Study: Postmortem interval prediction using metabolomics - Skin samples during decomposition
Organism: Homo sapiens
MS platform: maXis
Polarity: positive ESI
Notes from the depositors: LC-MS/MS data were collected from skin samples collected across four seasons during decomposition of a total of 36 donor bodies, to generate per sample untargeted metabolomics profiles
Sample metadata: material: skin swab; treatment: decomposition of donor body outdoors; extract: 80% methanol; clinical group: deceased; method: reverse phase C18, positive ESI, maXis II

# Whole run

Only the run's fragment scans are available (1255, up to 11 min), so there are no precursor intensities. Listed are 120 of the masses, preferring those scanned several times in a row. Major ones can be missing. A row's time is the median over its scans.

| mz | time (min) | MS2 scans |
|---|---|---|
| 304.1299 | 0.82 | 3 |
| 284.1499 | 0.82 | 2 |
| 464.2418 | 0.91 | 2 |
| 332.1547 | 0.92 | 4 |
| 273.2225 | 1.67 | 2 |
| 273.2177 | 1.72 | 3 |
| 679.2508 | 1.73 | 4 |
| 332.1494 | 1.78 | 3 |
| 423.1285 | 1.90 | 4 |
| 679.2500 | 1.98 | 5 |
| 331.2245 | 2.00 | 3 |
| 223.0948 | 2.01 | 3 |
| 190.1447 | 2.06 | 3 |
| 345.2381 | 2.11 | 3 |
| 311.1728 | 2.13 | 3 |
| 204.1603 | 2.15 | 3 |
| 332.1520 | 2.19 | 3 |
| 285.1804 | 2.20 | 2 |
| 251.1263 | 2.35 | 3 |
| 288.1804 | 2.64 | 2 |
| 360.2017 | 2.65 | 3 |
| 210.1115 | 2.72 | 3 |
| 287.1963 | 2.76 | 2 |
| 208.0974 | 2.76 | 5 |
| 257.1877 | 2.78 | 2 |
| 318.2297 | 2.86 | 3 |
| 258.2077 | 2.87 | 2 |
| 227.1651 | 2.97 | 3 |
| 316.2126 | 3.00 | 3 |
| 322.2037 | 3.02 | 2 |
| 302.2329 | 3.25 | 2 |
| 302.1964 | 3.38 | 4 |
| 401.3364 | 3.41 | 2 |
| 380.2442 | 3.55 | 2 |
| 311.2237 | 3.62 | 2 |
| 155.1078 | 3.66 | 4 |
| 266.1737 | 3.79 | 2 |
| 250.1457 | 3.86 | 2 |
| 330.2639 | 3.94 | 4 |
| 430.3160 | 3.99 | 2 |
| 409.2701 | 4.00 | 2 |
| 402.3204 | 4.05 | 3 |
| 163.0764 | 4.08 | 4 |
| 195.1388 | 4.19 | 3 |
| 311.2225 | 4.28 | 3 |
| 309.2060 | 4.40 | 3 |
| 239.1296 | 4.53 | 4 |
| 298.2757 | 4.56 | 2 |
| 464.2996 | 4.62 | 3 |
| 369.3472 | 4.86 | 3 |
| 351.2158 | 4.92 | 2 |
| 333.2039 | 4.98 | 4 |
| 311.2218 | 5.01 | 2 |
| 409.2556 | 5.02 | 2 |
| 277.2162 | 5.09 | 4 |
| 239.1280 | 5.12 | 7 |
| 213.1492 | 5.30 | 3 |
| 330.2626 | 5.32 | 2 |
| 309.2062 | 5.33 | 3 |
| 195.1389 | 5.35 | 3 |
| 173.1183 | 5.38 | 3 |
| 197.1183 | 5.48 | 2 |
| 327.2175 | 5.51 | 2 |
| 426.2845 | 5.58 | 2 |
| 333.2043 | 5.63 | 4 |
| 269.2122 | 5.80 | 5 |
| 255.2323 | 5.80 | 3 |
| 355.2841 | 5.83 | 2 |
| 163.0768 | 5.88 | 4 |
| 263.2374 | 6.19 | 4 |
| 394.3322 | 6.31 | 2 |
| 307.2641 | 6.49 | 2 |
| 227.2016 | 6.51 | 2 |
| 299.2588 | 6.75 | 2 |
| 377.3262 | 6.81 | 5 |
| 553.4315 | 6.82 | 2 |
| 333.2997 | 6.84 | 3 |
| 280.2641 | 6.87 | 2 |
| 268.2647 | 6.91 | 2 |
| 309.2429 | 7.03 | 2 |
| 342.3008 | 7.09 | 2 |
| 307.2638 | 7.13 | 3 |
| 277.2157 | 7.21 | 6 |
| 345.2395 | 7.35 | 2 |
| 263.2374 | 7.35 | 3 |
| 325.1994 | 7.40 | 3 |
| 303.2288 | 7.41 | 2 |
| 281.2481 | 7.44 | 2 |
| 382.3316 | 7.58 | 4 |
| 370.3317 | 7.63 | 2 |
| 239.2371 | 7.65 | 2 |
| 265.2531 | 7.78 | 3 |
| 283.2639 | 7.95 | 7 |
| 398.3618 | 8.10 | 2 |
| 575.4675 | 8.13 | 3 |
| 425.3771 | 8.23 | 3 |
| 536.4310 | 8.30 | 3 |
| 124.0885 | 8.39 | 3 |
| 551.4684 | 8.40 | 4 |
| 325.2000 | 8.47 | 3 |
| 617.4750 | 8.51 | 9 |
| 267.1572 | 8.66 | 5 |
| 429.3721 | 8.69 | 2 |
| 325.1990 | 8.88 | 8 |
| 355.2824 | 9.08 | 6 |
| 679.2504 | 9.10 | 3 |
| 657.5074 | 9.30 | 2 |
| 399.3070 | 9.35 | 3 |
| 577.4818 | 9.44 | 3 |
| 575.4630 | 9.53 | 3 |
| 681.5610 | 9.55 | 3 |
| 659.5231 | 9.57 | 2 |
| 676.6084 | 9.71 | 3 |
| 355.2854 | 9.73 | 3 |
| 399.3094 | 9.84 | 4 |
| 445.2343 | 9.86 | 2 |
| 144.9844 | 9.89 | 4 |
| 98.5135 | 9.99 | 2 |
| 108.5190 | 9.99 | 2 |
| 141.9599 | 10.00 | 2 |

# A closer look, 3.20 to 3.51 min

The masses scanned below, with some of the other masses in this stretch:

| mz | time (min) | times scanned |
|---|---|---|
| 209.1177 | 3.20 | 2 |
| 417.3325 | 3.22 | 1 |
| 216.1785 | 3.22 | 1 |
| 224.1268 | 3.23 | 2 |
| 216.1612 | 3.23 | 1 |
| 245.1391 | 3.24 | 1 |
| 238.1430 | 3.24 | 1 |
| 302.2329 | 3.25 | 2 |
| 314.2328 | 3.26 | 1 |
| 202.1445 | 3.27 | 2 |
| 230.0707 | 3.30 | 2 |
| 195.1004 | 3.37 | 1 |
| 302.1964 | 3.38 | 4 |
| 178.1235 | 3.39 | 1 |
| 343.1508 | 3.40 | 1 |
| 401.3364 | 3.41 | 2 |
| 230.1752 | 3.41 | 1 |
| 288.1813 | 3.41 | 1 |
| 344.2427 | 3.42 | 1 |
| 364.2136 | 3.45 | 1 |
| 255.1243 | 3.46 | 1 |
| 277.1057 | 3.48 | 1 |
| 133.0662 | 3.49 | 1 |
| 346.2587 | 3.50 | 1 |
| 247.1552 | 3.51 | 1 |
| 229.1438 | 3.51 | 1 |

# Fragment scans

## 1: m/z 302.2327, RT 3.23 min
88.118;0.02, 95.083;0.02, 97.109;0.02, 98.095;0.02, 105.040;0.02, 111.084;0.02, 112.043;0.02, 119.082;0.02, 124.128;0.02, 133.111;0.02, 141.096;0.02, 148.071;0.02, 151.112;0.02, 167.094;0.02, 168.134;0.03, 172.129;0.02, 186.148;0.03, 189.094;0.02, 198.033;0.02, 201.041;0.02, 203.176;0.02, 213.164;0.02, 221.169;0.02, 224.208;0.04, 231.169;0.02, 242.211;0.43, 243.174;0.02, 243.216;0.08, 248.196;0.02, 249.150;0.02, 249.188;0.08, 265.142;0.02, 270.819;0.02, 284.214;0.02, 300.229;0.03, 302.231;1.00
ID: Tentative composition C16H32NO4+.
Assigned peaks:
  302.231 C16H32NO4+ (precursor)
  249.188 C16H25O2+ (loss of 2 H2O + NH3)
  242.211 C14H28NO2+ (loss of C2H4O2)
  213.164 C16H21+
  186.148 C10H20NO2+ (loss of C6H12O2)
  98.095 C6H12N+

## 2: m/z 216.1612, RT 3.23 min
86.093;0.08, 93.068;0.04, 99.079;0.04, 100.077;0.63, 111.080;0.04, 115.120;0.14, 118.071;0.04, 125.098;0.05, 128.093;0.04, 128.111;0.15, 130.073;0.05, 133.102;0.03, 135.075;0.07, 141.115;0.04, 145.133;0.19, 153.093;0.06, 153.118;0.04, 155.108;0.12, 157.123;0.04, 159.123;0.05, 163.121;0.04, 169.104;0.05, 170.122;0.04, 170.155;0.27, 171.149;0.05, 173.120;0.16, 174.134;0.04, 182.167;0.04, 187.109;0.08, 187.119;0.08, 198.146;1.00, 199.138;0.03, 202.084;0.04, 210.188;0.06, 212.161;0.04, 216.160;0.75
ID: Ion formula C11H22NO3+; adduct and structure open. A better scan would help confirm this.

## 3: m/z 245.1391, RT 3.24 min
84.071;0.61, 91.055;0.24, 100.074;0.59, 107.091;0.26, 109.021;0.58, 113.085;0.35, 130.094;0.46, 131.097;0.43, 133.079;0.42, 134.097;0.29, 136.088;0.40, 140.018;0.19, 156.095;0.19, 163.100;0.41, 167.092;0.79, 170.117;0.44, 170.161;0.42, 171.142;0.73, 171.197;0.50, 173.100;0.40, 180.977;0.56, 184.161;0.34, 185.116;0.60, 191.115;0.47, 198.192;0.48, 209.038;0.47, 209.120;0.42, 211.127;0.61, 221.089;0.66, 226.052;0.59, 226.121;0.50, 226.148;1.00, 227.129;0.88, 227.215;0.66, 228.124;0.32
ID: Mass differences fit H2O to 227.129, 2 H2O to 209.120, C6H6 to 167.092. By mass alone: 134.097 C9H12N+.

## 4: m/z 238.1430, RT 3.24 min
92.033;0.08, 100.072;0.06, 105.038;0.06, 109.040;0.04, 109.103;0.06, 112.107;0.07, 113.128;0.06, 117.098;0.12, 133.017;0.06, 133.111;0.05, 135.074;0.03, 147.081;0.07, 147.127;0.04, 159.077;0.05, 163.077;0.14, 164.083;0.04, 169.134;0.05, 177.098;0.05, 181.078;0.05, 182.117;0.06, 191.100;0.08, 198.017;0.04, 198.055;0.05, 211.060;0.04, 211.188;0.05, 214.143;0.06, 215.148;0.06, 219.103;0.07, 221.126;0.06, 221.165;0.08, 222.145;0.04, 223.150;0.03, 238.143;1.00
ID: Tentative composition C13H20NO3+.

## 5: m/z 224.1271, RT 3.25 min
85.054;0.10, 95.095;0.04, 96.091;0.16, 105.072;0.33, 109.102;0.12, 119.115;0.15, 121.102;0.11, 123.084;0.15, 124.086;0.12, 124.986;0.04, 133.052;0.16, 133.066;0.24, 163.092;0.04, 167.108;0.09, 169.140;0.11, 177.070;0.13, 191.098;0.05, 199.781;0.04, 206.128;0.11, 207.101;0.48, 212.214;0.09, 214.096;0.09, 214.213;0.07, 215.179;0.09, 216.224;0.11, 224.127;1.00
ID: Tentative composition C12H18NO3+.
Assigned peaks:
  224.127 C12H18NO3+ (precursor)
  207.101 C12H15O3+ (loss of NH3)
  167.108 C10H15O2+ (loss of C2H3NO)
  133.066 C9H9O+ (loss of C3H9NO2)
  121.102 C9H13+ (loss of C3H5NO3)
  109.102 C8H13+ (loss of C4H5NO3)
  105.072 C8H9+ (loss of C4H9NO3)

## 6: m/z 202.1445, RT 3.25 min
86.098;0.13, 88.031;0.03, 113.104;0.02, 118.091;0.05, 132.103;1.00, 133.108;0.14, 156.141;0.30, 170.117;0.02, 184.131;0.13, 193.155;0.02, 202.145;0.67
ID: Likely formula C10H19NO3 ([M+H]+, ion C10H20NO3+). A better scan would help confirm this.
Structure candidates for C10H19NO3 [M+H]+, most likely first:
  10% C4:0 N-Acyl Leucine, CCCC(=O)NC(CC(C)C)C(=O)O
  90% something else
Assigned peaks:
  202.145 C10H20NO3+ (precursor)
  132.103 C6H14NO2+ (loss of C4H6O)

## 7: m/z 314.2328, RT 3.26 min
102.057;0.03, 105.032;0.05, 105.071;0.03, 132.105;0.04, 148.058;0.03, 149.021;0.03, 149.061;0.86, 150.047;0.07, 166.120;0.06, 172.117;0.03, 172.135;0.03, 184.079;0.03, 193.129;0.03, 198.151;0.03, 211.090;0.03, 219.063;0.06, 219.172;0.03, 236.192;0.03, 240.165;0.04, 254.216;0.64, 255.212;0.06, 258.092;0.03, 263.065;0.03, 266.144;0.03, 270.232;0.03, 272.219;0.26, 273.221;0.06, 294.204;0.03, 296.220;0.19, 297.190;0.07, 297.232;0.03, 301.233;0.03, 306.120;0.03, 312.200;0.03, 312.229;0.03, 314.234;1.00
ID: Tentative composition C17H32NO4+. A better scan would help confirm this.
Assigned peaks:
  314.234 C17H32NO4+ (precursor)
  296.220 C17H30NO3+ (loss of H2O)
  198.151 C11H20NO2+ (loss of C6H12O2)
  149.061 C9H9O2+
  105.032 C7H5O+

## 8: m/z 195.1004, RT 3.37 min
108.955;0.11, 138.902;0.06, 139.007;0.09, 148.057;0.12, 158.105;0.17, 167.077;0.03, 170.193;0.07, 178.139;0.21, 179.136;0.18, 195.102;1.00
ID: Tentative composition C11H15O3+. A better scan would help confirm this.

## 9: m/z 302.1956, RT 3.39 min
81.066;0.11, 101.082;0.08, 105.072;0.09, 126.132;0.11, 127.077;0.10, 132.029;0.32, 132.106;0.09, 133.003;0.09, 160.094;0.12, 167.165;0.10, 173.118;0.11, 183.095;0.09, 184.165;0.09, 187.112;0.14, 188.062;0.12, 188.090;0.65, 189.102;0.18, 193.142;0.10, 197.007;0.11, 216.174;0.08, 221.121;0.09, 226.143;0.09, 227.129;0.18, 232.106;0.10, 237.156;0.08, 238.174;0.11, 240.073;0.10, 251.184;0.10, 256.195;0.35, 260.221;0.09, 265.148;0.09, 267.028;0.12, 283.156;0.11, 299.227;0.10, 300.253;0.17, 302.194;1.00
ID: Tentative composition C15H28NO5+.

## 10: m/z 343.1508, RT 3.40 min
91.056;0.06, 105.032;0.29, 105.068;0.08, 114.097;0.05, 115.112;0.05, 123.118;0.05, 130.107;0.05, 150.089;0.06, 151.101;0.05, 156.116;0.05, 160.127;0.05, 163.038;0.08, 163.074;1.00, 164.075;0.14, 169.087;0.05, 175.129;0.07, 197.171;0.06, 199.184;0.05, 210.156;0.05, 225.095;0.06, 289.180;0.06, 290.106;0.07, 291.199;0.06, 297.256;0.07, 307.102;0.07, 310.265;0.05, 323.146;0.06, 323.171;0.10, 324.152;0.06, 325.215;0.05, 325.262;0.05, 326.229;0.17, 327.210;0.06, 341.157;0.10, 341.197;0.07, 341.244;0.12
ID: [M+H]+ of C20H22O5; probably Di(propylene glycol) dibenzoate, CC(COCC(C)OC(=O)c1ccccc1)OC(=O)c1ccccc1 or a near isomer.
Structure candidates for C20H22O5 [M+H]+, most likely first:
  43% Di(propylene glycol) dibenzoate, CC(COCC(C)OC(=O)c1ccccc1)OC(=O)c1ccccc1
  5% 2-(2-benzoyloxypropoxy)propyl benzoate, CC(COC(=O)c1ccccc1)OCC(C)OC(=O)c1ccccc1
  4% 3-(3-benzoyloxypropoxy)propyl benzoate, O=C(OCCCOCCCOC(=O)c1ccccc1)c1ccccc1
  48% something else
Assigned peaks:
  169.087 C9H13O3+ (loss of C11H10O2)
  163.074 C10H11O2+ (loss of C10H12O3)
  163.038 C9H7O3+ (loss of C11H16O2)
  123.118 C9H15+
  115.112 C7H15O+
  105.032 C7H5O+
  91.056 C7H7+

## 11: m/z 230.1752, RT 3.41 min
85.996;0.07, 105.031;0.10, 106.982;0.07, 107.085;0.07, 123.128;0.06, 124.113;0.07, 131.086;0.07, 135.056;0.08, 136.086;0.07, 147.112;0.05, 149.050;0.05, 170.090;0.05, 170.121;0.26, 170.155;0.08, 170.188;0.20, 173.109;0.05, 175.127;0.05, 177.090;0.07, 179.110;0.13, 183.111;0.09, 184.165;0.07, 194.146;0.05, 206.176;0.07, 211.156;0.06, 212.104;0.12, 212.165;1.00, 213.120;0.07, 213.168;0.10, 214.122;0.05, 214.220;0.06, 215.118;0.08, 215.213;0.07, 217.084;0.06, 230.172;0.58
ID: Mass differences fit H2O to 212.165. Ranked ion formulas (unconfirmed): C12H24NO3+, score 0.76. Top candidate: [M+H]+ of C12H23NO3. Under C12H24NO3+: assigned ions: 212.165 C12H22NO2+, 170.155 C10H20NO+, 131.086 C10H11+, 124.113 C8H14N+, 107.085 C8H11+.

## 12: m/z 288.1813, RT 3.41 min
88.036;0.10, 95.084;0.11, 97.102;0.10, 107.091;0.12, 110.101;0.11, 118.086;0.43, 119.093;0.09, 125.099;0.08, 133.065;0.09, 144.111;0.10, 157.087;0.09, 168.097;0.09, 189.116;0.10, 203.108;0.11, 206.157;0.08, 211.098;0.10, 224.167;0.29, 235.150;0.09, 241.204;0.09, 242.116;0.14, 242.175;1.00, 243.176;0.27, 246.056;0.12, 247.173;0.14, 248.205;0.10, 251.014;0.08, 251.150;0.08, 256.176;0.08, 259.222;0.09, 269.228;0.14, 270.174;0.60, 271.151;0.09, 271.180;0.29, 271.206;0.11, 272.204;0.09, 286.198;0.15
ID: Tentative composition C14H26NO5+.
Assigned peaks:
  271.151 C14H23O5+ (loss of NH3)
  242.175 C13H24NO3+ (loss of CH2O2)
  224.167 C13H22NO2+ (loss of CH2O2 + H2O)
  211.098 C11H15O4+
  203.108 C13H15O2+
  157.087 C8H13O3+ (loss of C6H13NO2)
  133.065 C9H9O+
  118.086 C5H12NO2+ (loss of C9H14O3)
  97.102 C7H13+ (loss of C7H13NO5)
  95.084 C7H11+ (loss of C7H15NO5)

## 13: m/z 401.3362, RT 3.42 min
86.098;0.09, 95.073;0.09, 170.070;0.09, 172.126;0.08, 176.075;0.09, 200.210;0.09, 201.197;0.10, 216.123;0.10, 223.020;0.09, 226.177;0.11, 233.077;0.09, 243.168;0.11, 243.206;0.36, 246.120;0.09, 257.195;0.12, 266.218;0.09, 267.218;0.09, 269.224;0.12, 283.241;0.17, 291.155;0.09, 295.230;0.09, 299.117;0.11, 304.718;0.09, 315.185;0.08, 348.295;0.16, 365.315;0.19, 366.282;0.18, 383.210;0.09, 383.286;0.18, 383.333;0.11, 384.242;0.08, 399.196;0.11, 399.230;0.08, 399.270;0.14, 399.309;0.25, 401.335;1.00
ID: Mass differences fit 2 H2O to 365.315. By mass alone: 86.098 C5H12N+.

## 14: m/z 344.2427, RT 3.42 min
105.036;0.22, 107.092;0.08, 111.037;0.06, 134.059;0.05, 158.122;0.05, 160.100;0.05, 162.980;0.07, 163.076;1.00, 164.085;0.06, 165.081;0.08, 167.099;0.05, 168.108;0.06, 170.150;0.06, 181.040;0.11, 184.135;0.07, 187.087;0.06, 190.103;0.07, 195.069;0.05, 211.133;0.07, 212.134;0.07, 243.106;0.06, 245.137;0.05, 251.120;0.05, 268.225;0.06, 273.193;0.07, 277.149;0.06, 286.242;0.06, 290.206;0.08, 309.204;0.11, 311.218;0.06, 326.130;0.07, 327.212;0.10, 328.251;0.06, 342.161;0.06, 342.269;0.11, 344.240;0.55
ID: Mass differences fit H2O + NH3 to 309.204. Ranked ion formulas (unconfirmed): C18H34NO5+, score 0.29.

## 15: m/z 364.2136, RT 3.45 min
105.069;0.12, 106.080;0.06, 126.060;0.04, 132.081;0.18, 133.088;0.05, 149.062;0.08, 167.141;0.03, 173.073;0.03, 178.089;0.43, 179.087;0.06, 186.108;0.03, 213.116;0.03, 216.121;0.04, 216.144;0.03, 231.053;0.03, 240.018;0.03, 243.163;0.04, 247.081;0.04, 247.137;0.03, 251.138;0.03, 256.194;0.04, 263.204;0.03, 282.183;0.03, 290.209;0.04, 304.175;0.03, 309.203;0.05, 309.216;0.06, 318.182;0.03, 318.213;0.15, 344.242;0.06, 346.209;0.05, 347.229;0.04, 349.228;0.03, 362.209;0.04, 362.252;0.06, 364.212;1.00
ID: Tentative composition C20H30NO5+. A better scan would help confirm this.

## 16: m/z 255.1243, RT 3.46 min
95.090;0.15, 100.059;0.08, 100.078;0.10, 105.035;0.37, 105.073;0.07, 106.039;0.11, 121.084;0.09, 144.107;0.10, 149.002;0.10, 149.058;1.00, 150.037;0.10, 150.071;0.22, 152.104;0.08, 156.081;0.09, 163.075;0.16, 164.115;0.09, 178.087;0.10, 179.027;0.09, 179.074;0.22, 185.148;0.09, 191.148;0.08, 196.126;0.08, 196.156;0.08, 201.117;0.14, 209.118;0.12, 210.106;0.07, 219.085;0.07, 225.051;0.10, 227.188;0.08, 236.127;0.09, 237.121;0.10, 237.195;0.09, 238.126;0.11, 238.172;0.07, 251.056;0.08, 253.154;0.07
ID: Tentative composition C13H19O5+. A better scan would help confirm this. Much of the strong signal is not assigned to this ion.

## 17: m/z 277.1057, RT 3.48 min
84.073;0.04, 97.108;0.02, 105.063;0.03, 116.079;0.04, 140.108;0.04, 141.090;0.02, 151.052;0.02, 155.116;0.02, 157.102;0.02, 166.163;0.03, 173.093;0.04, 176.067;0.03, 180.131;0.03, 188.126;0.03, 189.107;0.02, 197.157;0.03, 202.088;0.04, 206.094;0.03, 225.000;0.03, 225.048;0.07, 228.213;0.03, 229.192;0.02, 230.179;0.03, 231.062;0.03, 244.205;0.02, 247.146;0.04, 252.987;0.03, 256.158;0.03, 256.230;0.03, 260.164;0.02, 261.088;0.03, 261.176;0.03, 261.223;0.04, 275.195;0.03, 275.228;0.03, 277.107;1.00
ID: Tentative composition C13H18NaO5+. Another ion of the same compound would help confirm this.

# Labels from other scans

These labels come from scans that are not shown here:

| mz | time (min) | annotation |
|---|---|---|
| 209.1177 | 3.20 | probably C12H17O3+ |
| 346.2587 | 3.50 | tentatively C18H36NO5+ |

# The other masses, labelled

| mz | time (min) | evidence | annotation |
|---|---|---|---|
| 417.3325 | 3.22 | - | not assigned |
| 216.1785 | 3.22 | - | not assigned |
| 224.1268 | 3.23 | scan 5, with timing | tentatively C12H18NO3+, though it may just be [M+Na]+ of the molecule that gives 202.1445 (C10H19NO3) |
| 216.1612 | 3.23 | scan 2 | probably C11H22NO3+ |
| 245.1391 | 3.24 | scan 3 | not assigned |
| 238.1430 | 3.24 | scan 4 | tentatively C13H20NO3+ |
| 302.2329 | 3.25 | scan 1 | tentatively C16H32NO4+ |
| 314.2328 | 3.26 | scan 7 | tentatively C17H32NO4+ |
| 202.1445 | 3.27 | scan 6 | probably C10H19NO3 [M+H]+ |
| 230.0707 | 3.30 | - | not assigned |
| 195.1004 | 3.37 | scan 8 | tentatively C11H15O3+ |
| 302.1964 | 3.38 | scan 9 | tentatively C15H28NO5+ |
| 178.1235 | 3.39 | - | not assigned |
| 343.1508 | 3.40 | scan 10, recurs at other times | likely Di(propylene glycol) dibenzoate or an isomer, C20H22O5 [M+H]+, usually a lab contaminant (perhaps background, or a peak's tail) |
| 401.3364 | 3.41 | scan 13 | not assigned |
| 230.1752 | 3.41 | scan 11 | not assigned |
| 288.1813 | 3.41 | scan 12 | tentatively C14H26NO5+ |
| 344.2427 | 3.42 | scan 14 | not assigned |
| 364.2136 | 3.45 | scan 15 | tentatively C20H30NO5+ |
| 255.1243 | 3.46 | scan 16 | tentatively C13H19O5+ (the spectrum may be mixed) |
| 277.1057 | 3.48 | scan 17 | tentatively C13H18NaO5+ |
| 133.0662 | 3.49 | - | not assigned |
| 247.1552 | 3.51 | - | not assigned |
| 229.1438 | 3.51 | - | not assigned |